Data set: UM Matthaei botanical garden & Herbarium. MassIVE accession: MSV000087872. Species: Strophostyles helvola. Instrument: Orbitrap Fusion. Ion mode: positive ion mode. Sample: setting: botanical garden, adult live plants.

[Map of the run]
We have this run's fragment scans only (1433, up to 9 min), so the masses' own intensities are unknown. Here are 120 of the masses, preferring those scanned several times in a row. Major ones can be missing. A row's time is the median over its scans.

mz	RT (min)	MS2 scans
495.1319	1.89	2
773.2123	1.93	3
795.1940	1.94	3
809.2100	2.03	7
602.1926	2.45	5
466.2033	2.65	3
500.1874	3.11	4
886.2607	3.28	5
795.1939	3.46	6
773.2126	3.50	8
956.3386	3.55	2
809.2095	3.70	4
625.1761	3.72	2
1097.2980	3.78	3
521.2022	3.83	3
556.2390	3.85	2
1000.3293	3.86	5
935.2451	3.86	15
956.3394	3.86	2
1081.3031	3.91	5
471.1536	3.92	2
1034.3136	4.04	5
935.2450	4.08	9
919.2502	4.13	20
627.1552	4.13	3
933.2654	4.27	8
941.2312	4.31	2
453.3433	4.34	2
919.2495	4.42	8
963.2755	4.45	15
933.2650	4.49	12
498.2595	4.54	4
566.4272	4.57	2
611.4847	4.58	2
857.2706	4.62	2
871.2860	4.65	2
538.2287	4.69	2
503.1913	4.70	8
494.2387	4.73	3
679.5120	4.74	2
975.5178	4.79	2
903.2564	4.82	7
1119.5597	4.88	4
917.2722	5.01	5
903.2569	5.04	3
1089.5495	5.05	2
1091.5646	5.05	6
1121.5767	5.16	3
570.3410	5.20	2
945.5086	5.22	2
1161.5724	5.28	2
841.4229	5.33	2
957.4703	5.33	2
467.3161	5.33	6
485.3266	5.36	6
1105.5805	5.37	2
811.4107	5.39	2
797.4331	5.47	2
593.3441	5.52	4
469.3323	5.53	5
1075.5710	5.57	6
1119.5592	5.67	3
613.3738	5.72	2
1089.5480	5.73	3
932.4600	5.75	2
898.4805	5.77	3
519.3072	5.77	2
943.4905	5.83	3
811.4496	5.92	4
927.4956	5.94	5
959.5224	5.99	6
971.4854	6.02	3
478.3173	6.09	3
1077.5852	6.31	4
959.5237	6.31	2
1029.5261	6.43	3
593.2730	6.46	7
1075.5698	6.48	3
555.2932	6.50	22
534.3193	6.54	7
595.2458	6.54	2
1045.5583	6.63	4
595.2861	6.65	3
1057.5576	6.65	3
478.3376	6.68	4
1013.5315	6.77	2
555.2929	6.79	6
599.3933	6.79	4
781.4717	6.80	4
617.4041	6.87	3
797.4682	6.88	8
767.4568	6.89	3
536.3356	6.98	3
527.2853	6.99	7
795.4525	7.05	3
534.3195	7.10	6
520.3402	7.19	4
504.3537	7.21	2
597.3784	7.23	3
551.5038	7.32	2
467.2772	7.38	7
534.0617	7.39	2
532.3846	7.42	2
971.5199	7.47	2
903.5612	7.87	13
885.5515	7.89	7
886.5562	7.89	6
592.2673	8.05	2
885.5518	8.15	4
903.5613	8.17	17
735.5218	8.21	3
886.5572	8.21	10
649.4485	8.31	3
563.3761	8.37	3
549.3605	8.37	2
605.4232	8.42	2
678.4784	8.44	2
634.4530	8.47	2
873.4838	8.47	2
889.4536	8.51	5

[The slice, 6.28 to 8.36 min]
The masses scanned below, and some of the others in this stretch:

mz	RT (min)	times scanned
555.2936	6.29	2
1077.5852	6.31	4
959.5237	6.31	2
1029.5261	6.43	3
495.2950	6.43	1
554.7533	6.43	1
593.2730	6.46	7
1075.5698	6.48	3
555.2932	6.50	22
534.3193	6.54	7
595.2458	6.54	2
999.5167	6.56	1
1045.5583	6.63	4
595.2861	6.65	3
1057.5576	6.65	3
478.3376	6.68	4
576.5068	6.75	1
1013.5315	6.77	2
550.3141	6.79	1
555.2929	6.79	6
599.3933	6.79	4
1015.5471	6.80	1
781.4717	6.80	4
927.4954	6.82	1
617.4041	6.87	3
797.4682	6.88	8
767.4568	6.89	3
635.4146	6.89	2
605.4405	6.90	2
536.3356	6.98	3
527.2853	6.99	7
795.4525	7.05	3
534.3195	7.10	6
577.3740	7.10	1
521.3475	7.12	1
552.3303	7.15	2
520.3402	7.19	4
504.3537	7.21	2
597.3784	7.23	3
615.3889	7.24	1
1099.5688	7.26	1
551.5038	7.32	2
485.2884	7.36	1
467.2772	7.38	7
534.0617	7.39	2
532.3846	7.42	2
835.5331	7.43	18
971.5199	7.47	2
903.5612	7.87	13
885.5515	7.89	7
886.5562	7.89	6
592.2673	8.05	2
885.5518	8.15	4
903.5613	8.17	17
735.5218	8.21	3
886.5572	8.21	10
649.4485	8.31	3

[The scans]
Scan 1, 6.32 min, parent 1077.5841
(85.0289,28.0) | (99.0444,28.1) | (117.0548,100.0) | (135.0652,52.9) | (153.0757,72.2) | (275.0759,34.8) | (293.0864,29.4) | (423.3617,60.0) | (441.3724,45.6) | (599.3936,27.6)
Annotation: Likely formula C53H88O22 ([M+H]+, ion C53H89O22+). Estimated probability 0.94.
Fragment ions:
  599.3936: C36H55O7+
  441.3724: C30H49O2+
  423.3617: C30H47O+
  293.0864: C11H17O9+
  275.0759: C11H15O8+
  153.0757: C5H13O5+
  135.0652: C5H11O4+
  117.0548: C5H9O3+
  99.0444: C5H7O2+
  85.0289: C4H5O2+

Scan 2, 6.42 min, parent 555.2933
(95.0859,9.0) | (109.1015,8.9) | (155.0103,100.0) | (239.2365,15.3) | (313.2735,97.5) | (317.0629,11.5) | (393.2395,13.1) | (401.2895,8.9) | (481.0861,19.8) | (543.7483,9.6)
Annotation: A weak lead: LPI 16:0, C25H49O12P, [M+H-H2O]+. Estimated probability 0.66.
Fragment ions:
  401.2895: C22H41O6+
  393.2395: C19H38O6P+
  317.0629: C9H18O10P+
  313.2735: C19H37O3+
  239.2365: C16H31O+
  155.0103: C3H8O5P+
  109.1015: C8H13+
  95.0859: C7H11+

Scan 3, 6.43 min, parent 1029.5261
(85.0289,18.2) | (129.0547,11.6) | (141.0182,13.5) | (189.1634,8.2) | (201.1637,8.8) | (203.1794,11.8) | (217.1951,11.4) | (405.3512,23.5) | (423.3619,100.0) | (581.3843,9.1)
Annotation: [M+H]+ of C51H80O21; probably Pisumsaponin I, CC1OC(OC2C(OC3C(OC4CCC5(C)C(CCC6(C)C5CC=C5C7CC(C)(C)CC(OC(=O)CC(=O)O)C7(C)CCC56C)C4(C)CO)OC(C(=O)O)C(O)C3O)OC(CO)C(O)C2O)C(O)C(O)C1O or a near isomer. Estimated probability 0.84.
Structure candidates for C51H80O21 [M+H]+, most likely first:
  Pisumsaponin I, CC1OC(OC2C(OC3C(OC4CCC5(C)C(CCC6(C)C5CC=C5C7CC(C)(C)CC(OC(=O)CC(=O)O)C7(C)CCC56C)C4(C)CO)OC(C(=O)O)C(O)C3O)OC(CO)C(O)C2O)C(O)C(O)C1O: 0.08
  3-(4'O-Malonyl)Rha(1-2)Gal(1-2)GluA-Soyasaponenol B( NMR), CC1OC(OC2C(OC3C(OC4CCC5(C)C(CCC6(C)C5CC=C5C7CC(C)(C)CC(O)C7(C)CCC56C)C4(C)CO)OC(C(=O)O)C(O)C3O)OC(CO)C(O)C2O)C(O)C(O)C1OC(=O)CC(=O)O: 0.06
  other: 0.86
Fragment ions:
  581.3843: C36H53O6+
  423.3619: C30H47O+
  405.3512: C30H45+
  217.1951: C16H25+
  203.1794: C15H23+
  201.1637: C15H21+
  189.1634: C14H21+
  141.0182: C6H5O4+
  129.0547: C6H9O3+
  85.0289: C4H5O2+

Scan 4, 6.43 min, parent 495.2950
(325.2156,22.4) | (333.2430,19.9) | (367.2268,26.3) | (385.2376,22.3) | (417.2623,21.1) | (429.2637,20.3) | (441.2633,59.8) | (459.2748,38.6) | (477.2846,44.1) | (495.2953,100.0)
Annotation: Ion formula probably C27H43O8+. Estimated probability 0.81.
Fragment ions:
  495.2953: C27H43O8+ (precursor)
  477.2846: C27H41O7+ (H2O lost)
  459.2748: C27H39O6+ (2 H2O lost)
  441.2633: C27H37O5+ (3 H2O lost)
  429.2637: C26H37O5+
  385.2376: C24H33O4+
  367.2268: C24H31O3+
  333.2430: C21H33O3+

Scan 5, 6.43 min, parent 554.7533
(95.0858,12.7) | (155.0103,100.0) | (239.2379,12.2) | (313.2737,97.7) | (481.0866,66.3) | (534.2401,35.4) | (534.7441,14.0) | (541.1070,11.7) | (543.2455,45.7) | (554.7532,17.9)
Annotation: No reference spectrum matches. No confident formula. Fragments with one fitting formula: 95.0858 C7H11+.

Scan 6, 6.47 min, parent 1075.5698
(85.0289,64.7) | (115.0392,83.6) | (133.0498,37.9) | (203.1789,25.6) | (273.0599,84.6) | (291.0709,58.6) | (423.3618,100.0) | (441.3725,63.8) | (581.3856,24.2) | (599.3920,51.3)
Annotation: [M+H]+ of C53H86O22; probably CC1OC(OC2CC(C)(C)CC3C4=CCC5C6(C)CCC(OC7OC(C(=O)O)C(O)C(O)C7OC7OC(CO)C(O)C(O)C7OC7OCC(O)C(O)C7O)C(C)(CO)C6CCC5(C)C4(C)CCC23C)C(O)C(O)C1O or a near isomer. Estimated probability 0.78.
Fragment ions:
  441.3725: C30H49O2+
  423.3618: C30H47O+
  291.0709: C11H15O9+
  273.0599: C11H13O8+
  203.1789: C15H23+
  133.0498: C5H9O4+
  115.0392: C5H7O3+
  85.0289: C4H5O2+

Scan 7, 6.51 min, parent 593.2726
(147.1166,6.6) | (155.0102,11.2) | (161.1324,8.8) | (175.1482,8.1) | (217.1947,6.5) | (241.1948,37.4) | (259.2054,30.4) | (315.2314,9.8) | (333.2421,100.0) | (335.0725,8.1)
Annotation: Likely the lipid LPI 18:4 (C27H45O12P, [M+H]+). Estimated probability 0.83.
Fragment ions:
  333.2421: C21H33O3+
  315.2314: C21H31O2+
  259.2054: C18H27O+
  241.1948: C18H25+
  217.1947: C16H25+
  175.1482: C13H19+
  161.1324: C12H17+
  155.0102: C3H8O5P+
  147.1166: C11H15+

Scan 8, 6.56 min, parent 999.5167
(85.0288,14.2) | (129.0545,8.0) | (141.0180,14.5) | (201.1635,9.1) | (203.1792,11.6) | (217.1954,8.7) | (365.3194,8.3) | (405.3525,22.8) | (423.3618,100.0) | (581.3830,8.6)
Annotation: Likely formula C50H78O20 ([M+H]+, ion C50H79O20+). Estimated probability 0.88.
Fragment ions:
  581.3830: C36H53O6+
  423.3618: C30H47O+
  405.3525: C30H45+
  365.3194: C27H41+
  217.1954: C16H25+
  203.1792: C15H23+
  201.1635: C15H21+
  141.0180: C6H5O4+
  129.0545: C6H9O3+
  85.0288: C4H5O2+

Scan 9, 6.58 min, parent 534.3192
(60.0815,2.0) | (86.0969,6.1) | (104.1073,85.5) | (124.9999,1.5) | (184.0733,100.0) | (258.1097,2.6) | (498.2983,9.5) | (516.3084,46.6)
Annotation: Likely the lipid PC 18:2 (C26H48NO8P, [M+H]+). Estimated probability 0.88.
Fragment ions:
  516.3084: C26H47NO7P+ (H2O lost)
  498.2983: C26H45NO6P+ (2 H2O lost)
  184.0733: C5H15NO4P+
  104.1073: C5H14NO+
  86.0969: C5H12N+

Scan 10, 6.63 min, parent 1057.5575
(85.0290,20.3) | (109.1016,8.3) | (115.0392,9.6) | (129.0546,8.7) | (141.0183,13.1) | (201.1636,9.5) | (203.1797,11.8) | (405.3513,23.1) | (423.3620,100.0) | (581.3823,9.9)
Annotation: Composition C53H85O21+; not identified further. Estimated probability 0.94.
Fragment ions:
  423.3620: C30H47O+
  405.3513: C30H45+
  203.1797: C15H23+
  201.1636: C15H21+
  141.0183: C6H5O4+
  129.0546: C6H9O3+
  115.0392: C5H7O3+
  109.1016: C8H13+
  85.0290: C4H5O2+

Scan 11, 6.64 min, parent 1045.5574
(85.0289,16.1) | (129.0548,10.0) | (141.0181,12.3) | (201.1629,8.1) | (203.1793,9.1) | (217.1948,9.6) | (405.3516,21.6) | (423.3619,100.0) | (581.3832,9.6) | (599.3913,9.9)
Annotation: Likely formula C52H84O21 ([M+H]+, ion C52H85O21+). Estimated probability 0.90.
Fragment ions:
  581.3832: C36H53O6+
  423.3619: C30H47O+
  405.3516: C30H45+
  217.1948: C16H25+
  203.1793: C15H23+
  141.0181: C6H5O4+
  129.0548: C6H9O3+
  85.0289: C4H5O2+

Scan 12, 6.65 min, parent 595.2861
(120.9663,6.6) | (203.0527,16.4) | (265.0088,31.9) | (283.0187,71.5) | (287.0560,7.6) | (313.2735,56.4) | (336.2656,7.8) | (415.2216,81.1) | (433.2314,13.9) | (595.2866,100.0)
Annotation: Likely the lipid LPI 16:0 (C25H49O12P, [M+Na]+). Estimated probability 0.83.
Fragment ions:
  595.2866: C25H49NaO12P+ (precursor)
  433.2314: C19H39NaO7P+
  415.2216: C19H37NaO6P+
  313.2735: C19H37O3+
  283.0187: C6H13NaO9P+
  265.0088: C6H11NaO8P+
  203.0527: C6H12NaO6+

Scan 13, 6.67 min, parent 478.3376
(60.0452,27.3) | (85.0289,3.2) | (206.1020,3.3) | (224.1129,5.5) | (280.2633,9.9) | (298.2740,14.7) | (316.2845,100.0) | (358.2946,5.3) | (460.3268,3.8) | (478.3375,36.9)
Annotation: A weak lead: HexCer 18:0;O2, C24H47NO8, [M+H]+. Estimated probability 0.62.
Fragment ions:
  478.3375: C24H48NO8+ (precursor)
  358.2946: C20H40NO4+
  316.2845: C18H38NO3+
  298.2740: C18H36NO2+
  280.2633: C18H34NO+
  224.1129: C8H18NO6+
  60.0452: C2H6NO+

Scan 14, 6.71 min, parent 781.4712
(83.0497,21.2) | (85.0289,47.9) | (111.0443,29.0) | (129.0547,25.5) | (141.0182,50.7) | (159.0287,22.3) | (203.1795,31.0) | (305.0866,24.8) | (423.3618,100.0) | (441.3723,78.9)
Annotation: Likely formula C42H68O13 ([M+H]+, ion C42H69O13+). Estimated probability 0.89.
Fragment ions:
  441.3723: C30H49O2+
  423.3618: C30H47O+
  305.0866: C12H17O9+
  203.1795: C15H23+
  159.0287: C6H7O5+
  141.0182: C6H5O4+
  129.0547: C6H9O3+
  111.0443: C6H7O2+
  85.0289: C4H5O2+
  83.0497: C5H7O+

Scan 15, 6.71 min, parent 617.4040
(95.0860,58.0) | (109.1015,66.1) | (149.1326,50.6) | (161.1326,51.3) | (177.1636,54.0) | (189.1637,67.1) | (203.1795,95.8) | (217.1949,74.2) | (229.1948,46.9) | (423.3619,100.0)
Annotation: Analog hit: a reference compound | CC(=O)OCC1(C)C(OC(C)=O)CCC2(C)CC3CCC4=C(CC(=O)C5C4(C)CCC(OC(C)=O)C5(C)C)CC3(C)CC21 | [M+H]+ | delta +18.0106 | +H2O. Ion formula C36H57O8+. Suggests water added: a hydrated form, or a less dehydrated ion of the same compound. The link is tentative.
Fragment ions:
  423.3619: C30H47O+
  229.1948: C17H25+
  217.1949: C16H25+
  203.1795: C15H23+
  189.1637: C14H21+
  177.1636: C13H21+
  161.1326: C12H17+
  149.1326: C11H17+
  109.1015: C8H13+
  95.0860: C7H11+

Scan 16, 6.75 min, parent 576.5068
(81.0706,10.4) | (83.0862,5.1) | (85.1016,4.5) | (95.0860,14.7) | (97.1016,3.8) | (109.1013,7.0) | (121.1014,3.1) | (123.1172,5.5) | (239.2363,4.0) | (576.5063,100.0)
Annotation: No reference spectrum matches. No confident formula. Fragments with one fitting formula: 123.1172 C9H15+, 121.1014 C9H13+, 109.1013 C8H13+, 97.1016 C7H13+, 95.0860 C7H11+, 85.1016 C6H13+.

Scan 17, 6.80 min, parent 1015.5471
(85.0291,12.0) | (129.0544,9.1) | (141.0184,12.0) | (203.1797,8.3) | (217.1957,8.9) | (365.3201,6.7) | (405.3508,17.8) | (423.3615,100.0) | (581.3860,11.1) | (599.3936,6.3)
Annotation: Composition C51H83O20+; not identified further. Estimated probability 0.97.
Fragment ions:
  599.3936: C36H55O7+
  581.3860: C36H53O6+
  423.3615: C30H47O+
  405.3508: C30H45+
  365.3201: C27H41+
  217.1957: C16H25+
  203.1797: C15H23+
  141.0184: C6H5O4+
  129.0544: C6H9O3+
  85.0291: C4H5O2+

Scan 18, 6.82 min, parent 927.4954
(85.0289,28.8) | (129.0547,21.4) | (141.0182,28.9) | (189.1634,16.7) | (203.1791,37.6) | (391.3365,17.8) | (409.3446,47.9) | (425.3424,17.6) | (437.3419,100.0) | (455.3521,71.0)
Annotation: Composition C47H75O18+; not identified further. Estimated probability 0.99.
Fragment ions:
  455.3521: C30H47O3+
  437.3419: C30H45O2+
  425.3424: C29H45O2+
  391.3365: C29H43+
  203.1791: C15H23+
  189.1634: C14H21+
  141.0182: C6H5O4+
  129.0547: C6H9O3+
  85.0289: C4H5O2+

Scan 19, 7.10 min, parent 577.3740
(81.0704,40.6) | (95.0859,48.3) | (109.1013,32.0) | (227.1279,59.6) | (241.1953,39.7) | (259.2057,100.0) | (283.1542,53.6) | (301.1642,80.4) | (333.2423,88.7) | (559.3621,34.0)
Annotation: Formula only (level 4): C33H52O8, [M+H]+.
Fragment ions:
  559.3621: C33H51O7+ (H2O lost)
  333.2423: C21H33O3+
  301.1642: C15H25O6+
  283.1542: C15H23O5+
  259.2057: C18H27O+
  241.1953: C18H25+
  227.1279: C12H19O4+
  109.1013: C8H13+
  95.0859: C7H11+
  81.0704: C6H9+

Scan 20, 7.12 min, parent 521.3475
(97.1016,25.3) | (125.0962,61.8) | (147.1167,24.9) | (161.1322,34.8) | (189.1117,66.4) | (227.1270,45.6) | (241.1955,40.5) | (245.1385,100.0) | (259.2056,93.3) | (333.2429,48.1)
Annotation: Composition C30H49O7+; not identified further. Estimated probability 0.94.
Fragment ions:
  333.2429: C21H33O3+
  259.2056: C18H27O+
  245.1385: C12H21O5+
  241.1955: C18H25+
  227.1270: C12H19O4+
  189.1117: C9H17O4+
  161.1322: C12H17+
  147.1167: C11H15+
  125.0962: C8H13O+
  97.1016: C7H13+

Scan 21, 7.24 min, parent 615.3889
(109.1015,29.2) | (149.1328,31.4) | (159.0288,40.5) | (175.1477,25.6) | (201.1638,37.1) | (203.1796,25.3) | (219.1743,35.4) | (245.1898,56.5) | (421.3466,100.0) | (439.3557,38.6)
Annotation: Composition C36H55O8+; not identified further. Estimated probability 0.97.
Fragment ions:
  421.3466: C30H45O+
  245.1898: C17H25O+
  219.1743: C15H23O+
  203.1796: C15H23+
  201.1638: C15H21+
  175.1477: C13H19+
  159.0288: C6H7O5+
  149.1328: C11H17+
  109.1015: C8H13+

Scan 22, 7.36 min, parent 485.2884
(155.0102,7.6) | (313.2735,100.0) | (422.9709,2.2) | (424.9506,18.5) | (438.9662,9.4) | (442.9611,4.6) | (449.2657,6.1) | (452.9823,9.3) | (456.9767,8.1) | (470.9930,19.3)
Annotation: Likely the lipid LPG 16:0 (C22H45O9P, [M+H]+). Estimated probability 0.77.
Fragment ions:
  449.2657: C22H42O7P+ (2 H2O lost)
  313.2735: C19H37O3+
  155.0102: C3H8O5P+

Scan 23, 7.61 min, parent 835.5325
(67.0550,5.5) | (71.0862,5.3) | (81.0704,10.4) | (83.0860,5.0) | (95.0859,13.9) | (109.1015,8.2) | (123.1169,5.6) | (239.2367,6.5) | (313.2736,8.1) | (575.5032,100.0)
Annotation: Likely formula C43H79O13P ([M+H]+, ion C43H80O13P+). Estimated probability 0.98.
Fragment ions:
  575.5032: C37H67O4+
  313.2736: C19H37O3+
  239.2367: C16H31O+
  123.1169: C9H15+
  109.1015: C8H13+
  95.0859: C7H11+
  83.0860: C6H11+
  81.0704: C6H9+
  71.0862: C5H11+
  67.0550: C5H7+

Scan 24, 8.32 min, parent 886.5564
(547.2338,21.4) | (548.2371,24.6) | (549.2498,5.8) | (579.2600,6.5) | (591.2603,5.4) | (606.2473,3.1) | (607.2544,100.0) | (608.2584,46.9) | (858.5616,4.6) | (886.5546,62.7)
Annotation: [M+H]+ of C55H72N4O6; a weak lead is Pheophytin-b, C=Cc1c(C)c2cc3nc(c4c5[nH]c(cc6nc(cc1[nH]2)C(C=O)=C6CC)c(C)c5C(=O)C4C(=O)OC)C(CCC(=O)OCC=C(C)CCCC(C)CCCC(C)CCCC(C)C)C3C or something close to it. What was isolated is the M+1 isotope of that ion. Estimated probability 0.59.

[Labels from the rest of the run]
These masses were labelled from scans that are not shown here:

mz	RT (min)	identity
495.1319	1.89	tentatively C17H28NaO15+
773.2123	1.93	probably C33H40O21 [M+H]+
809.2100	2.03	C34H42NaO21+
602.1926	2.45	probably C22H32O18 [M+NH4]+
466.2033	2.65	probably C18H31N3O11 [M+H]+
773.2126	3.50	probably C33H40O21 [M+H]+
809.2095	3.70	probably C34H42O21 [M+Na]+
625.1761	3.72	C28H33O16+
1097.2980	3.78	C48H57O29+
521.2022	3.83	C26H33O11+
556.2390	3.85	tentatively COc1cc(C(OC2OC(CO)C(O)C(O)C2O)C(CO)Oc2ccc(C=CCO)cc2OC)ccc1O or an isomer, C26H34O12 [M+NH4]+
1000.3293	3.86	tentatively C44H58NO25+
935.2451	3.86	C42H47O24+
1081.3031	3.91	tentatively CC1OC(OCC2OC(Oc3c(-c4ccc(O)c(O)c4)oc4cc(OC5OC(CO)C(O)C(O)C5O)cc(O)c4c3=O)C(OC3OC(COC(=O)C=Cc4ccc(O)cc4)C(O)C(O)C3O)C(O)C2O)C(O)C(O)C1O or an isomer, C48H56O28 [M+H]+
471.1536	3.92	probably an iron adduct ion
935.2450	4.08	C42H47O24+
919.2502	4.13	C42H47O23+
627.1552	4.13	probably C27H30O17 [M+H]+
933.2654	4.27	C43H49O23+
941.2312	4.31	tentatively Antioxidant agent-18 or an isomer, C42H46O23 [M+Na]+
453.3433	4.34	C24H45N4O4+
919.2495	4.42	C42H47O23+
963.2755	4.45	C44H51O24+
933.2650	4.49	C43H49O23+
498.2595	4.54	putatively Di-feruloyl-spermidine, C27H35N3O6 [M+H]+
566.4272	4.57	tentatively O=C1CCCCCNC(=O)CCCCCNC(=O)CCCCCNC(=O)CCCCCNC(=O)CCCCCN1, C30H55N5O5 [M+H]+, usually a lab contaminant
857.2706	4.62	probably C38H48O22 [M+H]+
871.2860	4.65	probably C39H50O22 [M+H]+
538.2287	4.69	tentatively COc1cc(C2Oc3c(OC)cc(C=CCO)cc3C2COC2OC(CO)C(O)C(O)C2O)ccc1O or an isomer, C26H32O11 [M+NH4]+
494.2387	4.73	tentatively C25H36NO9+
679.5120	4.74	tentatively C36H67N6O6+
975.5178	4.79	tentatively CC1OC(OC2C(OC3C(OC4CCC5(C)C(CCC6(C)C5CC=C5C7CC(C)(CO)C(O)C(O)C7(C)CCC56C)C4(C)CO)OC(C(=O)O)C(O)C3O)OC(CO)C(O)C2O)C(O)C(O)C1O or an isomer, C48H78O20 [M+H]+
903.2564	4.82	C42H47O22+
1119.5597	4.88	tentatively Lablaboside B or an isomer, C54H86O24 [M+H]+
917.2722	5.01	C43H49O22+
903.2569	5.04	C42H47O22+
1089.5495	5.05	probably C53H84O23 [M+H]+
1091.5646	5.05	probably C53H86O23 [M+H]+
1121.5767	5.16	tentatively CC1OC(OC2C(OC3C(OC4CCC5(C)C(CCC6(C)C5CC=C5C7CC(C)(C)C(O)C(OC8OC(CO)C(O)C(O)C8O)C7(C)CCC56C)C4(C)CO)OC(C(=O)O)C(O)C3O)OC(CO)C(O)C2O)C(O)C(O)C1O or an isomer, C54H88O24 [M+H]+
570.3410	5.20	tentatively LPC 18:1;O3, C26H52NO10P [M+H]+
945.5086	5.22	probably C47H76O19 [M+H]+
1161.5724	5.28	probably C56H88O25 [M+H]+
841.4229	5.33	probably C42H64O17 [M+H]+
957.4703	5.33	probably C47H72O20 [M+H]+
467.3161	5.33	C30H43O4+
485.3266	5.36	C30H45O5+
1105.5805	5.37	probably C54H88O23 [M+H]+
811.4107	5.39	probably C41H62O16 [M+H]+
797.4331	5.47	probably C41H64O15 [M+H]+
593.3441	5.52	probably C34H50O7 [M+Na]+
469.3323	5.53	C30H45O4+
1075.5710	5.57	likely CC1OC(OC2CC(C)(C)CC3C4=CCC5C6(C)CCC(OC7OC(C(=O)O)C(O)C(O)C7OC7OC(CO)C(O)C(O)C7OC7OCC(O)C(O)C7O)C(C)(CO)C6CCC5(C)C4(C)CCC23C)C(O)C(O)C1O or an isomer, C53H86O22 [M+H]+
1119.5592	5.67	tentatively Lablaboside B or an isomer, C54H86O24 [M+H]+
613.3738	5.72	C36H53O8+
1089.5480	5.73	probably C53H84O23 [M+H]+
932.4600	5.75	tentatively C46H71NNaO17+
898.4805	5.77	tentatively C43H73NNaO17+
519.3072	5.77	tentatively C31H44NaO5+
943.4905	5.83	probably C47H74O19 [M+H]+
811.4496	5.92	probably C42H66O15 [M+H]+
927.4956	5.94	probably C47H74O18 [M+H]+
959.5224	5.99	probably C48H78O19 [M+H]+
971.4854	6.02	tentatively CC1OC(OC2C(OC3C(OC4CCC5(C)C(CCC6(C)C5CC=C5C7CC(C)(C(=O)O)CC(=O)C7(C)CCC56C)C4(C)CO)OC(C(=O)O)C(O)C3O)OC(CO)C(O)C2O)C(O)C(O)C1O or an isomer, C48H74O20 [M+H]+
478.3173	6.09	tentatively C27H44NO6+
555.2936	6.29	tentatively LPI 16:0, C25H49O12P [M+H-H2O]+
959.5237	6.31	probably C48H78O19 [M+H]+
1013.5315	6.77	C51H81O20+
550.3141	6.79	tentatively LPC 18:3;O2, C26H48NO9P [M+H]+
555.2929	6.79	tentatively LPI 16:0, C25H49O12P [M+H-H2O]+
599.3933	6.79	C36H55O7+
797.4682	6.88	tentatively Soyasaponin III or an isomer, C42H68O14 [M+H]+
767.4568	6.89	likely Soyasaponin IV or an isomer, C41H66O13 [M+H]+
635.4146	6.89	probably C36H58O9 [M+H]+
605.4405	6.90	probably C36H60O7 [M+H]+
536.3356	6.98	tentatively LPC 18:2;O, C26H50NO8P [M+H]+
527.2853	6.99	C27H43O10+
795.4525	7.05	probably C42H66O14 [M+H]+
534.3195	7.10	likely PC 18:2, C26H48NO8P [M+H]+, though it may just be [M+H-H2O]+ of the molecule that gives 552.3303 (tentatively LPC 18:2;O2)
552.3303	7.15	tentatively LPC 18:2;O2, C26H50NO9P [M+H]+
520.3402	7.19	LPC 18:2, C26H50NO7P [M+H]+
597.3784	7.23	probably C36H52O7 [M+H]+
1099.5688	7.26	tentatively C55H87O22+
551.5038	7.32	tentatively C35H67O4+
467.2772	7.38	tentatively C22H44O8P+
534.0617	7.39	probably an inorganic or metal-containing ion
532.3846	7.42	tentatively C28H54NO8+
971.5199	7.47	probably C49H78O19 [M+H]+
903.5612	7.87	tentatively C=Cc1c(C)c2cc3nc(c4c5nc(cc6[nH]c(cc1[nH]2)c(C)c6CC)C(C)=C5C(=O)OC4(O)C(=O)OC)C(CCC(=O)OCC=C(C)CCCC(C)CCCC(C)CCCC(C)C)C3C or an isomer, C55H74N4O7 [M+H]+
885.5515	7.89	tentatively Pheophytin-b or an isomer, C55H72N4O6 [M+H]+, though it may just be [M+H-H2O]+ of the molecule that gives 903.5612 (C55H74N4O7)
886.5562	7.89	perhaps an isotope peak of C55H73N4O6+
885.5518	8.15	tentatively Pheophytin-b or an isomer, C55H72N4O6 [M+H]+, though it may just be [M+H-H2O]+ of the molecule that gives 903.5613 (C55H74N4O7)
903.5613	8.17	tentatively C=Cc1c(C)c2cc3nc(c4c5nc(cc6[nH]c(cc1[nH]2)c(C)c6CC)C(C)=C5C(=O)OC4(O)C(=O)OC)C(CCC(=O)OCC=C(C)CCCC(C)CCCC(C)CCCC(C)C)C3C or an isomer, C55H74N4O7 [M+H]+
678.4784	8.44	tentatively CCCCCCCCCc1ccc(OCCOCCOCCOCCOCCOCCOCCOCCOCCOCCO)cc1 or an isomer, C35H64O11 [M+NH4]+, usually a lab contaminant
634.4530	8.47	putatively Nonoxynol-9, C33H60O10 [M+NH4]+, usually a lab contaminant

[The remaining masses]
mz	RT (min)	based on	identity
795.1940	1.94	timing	probably [M+Na]+ of the molecule that gives 773.2123 (C33H40O21)
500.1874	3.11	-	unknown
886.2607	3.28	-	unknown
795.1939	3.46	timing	probably [M+Na]+ of the molecule that gives 773.2126 (C33H40O21)
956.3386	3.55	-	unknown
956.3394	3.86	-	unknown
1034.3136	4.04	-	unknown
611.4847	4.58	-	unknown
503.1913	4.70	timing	probably [M+H-H2O]+ of the molecule that gives 538.2287 (C26H32O11)
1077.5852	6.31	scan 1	probably C53H88O22 [M+H]+
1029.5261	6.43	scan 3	likely Pisumsaponin I or an isomer, C51H80O21 [M+H]+
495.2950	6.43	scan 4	tentatively C27H43O8+
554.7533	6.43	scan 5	unknown
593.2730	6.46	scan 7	likely LPI 18:4, C27H45O12P [M+H]+
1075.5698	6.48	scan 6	likely CC1OC(OC2CC(C)(C)CC3C4=CCC5C6(C)CCC(OC7OC(C(=O)O)C(O)C(O)C7OC7OC(CO)C(O)C(O)C7OC7OCC(O)C(O)C7O)C(C)(CO)C6CCC5(C)C4(C)CCC23C)C(O)C(O)C1O or an isomer, C53H86O22 [M+H]+
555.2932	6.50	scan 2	tentatively LPI 16:0, C25H49O12P [M+H-H2O]+
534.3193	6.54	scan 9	likely PC 18:2, C26H48NO8P [M+H]+
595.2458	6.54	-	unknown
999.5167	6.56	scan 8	probably C50H78O20 [M+H]+
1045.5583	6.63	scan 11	probably C52H84O21 [M+H]+
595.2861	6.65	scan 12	likely LPI 16:0, C25H49O12P [M+Na]+
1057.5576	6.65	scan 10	C53H85O21+
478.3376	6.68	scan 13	tentatively HexCer 18:0;O2, C24H47NO8 [M+H]+
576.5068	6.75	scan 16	unknown
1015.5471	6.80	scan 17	C51H83O20+
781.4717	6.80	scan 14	probably C42H68O13 [M+H]+
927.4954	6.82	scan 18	C47H75O18+
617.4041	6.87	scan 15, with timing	probably [M+H-H2O]+ of the molecule that gives 635.4146 (C36H58O9)
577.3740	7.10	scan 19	probably C33H52O8 [M+H]+
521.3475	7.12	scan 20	C30H49O7+
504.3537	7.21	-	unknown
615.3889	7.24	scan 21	C36H55O8+
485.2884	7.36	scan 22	likely LPG 16:0, C22H45O9P [M+H]+
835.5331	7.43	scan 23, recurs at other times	probably C43H79O13P [M+H]+ (perhaps background, or a peak's tail)
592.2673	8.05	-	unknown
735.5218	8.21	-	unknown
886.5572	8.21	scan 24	perhaps an isotope peak of C55H73N4O6+
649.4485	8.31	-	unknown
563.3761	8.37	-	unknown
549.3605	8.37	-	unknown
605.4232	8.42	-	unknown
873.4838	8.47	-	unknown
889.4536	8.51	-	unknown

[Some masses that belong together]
- At 1.93 min, 2 masses probably come from one molecule, C33H40O21: 773.2123 [M+H]+ and 795.1940 [M+Na]+.
- At 3.50 min, 2 masses probably come from one molecule, C33H40O21: 773.2126 [M+H]+ and 795.1939 [M+Na]+.
- At 4.69 min, 2 masses probably come from one molecule, tentatively COc1cc(C2Oc3c(OC)cc(C=CCO)cc3C2COC2OC(CO)C(O)C(O)C2O)ccc1O or an isomer (C26H32O11): 538.2287 [M+NH4]+ and 503.1913 [M+H-H2O]+.
- At 6.89 min, 2 masses probably come from one molecule, C36H58O9: 635.4146 [M+H]+ and 617.4041 [M+H-H2O]+.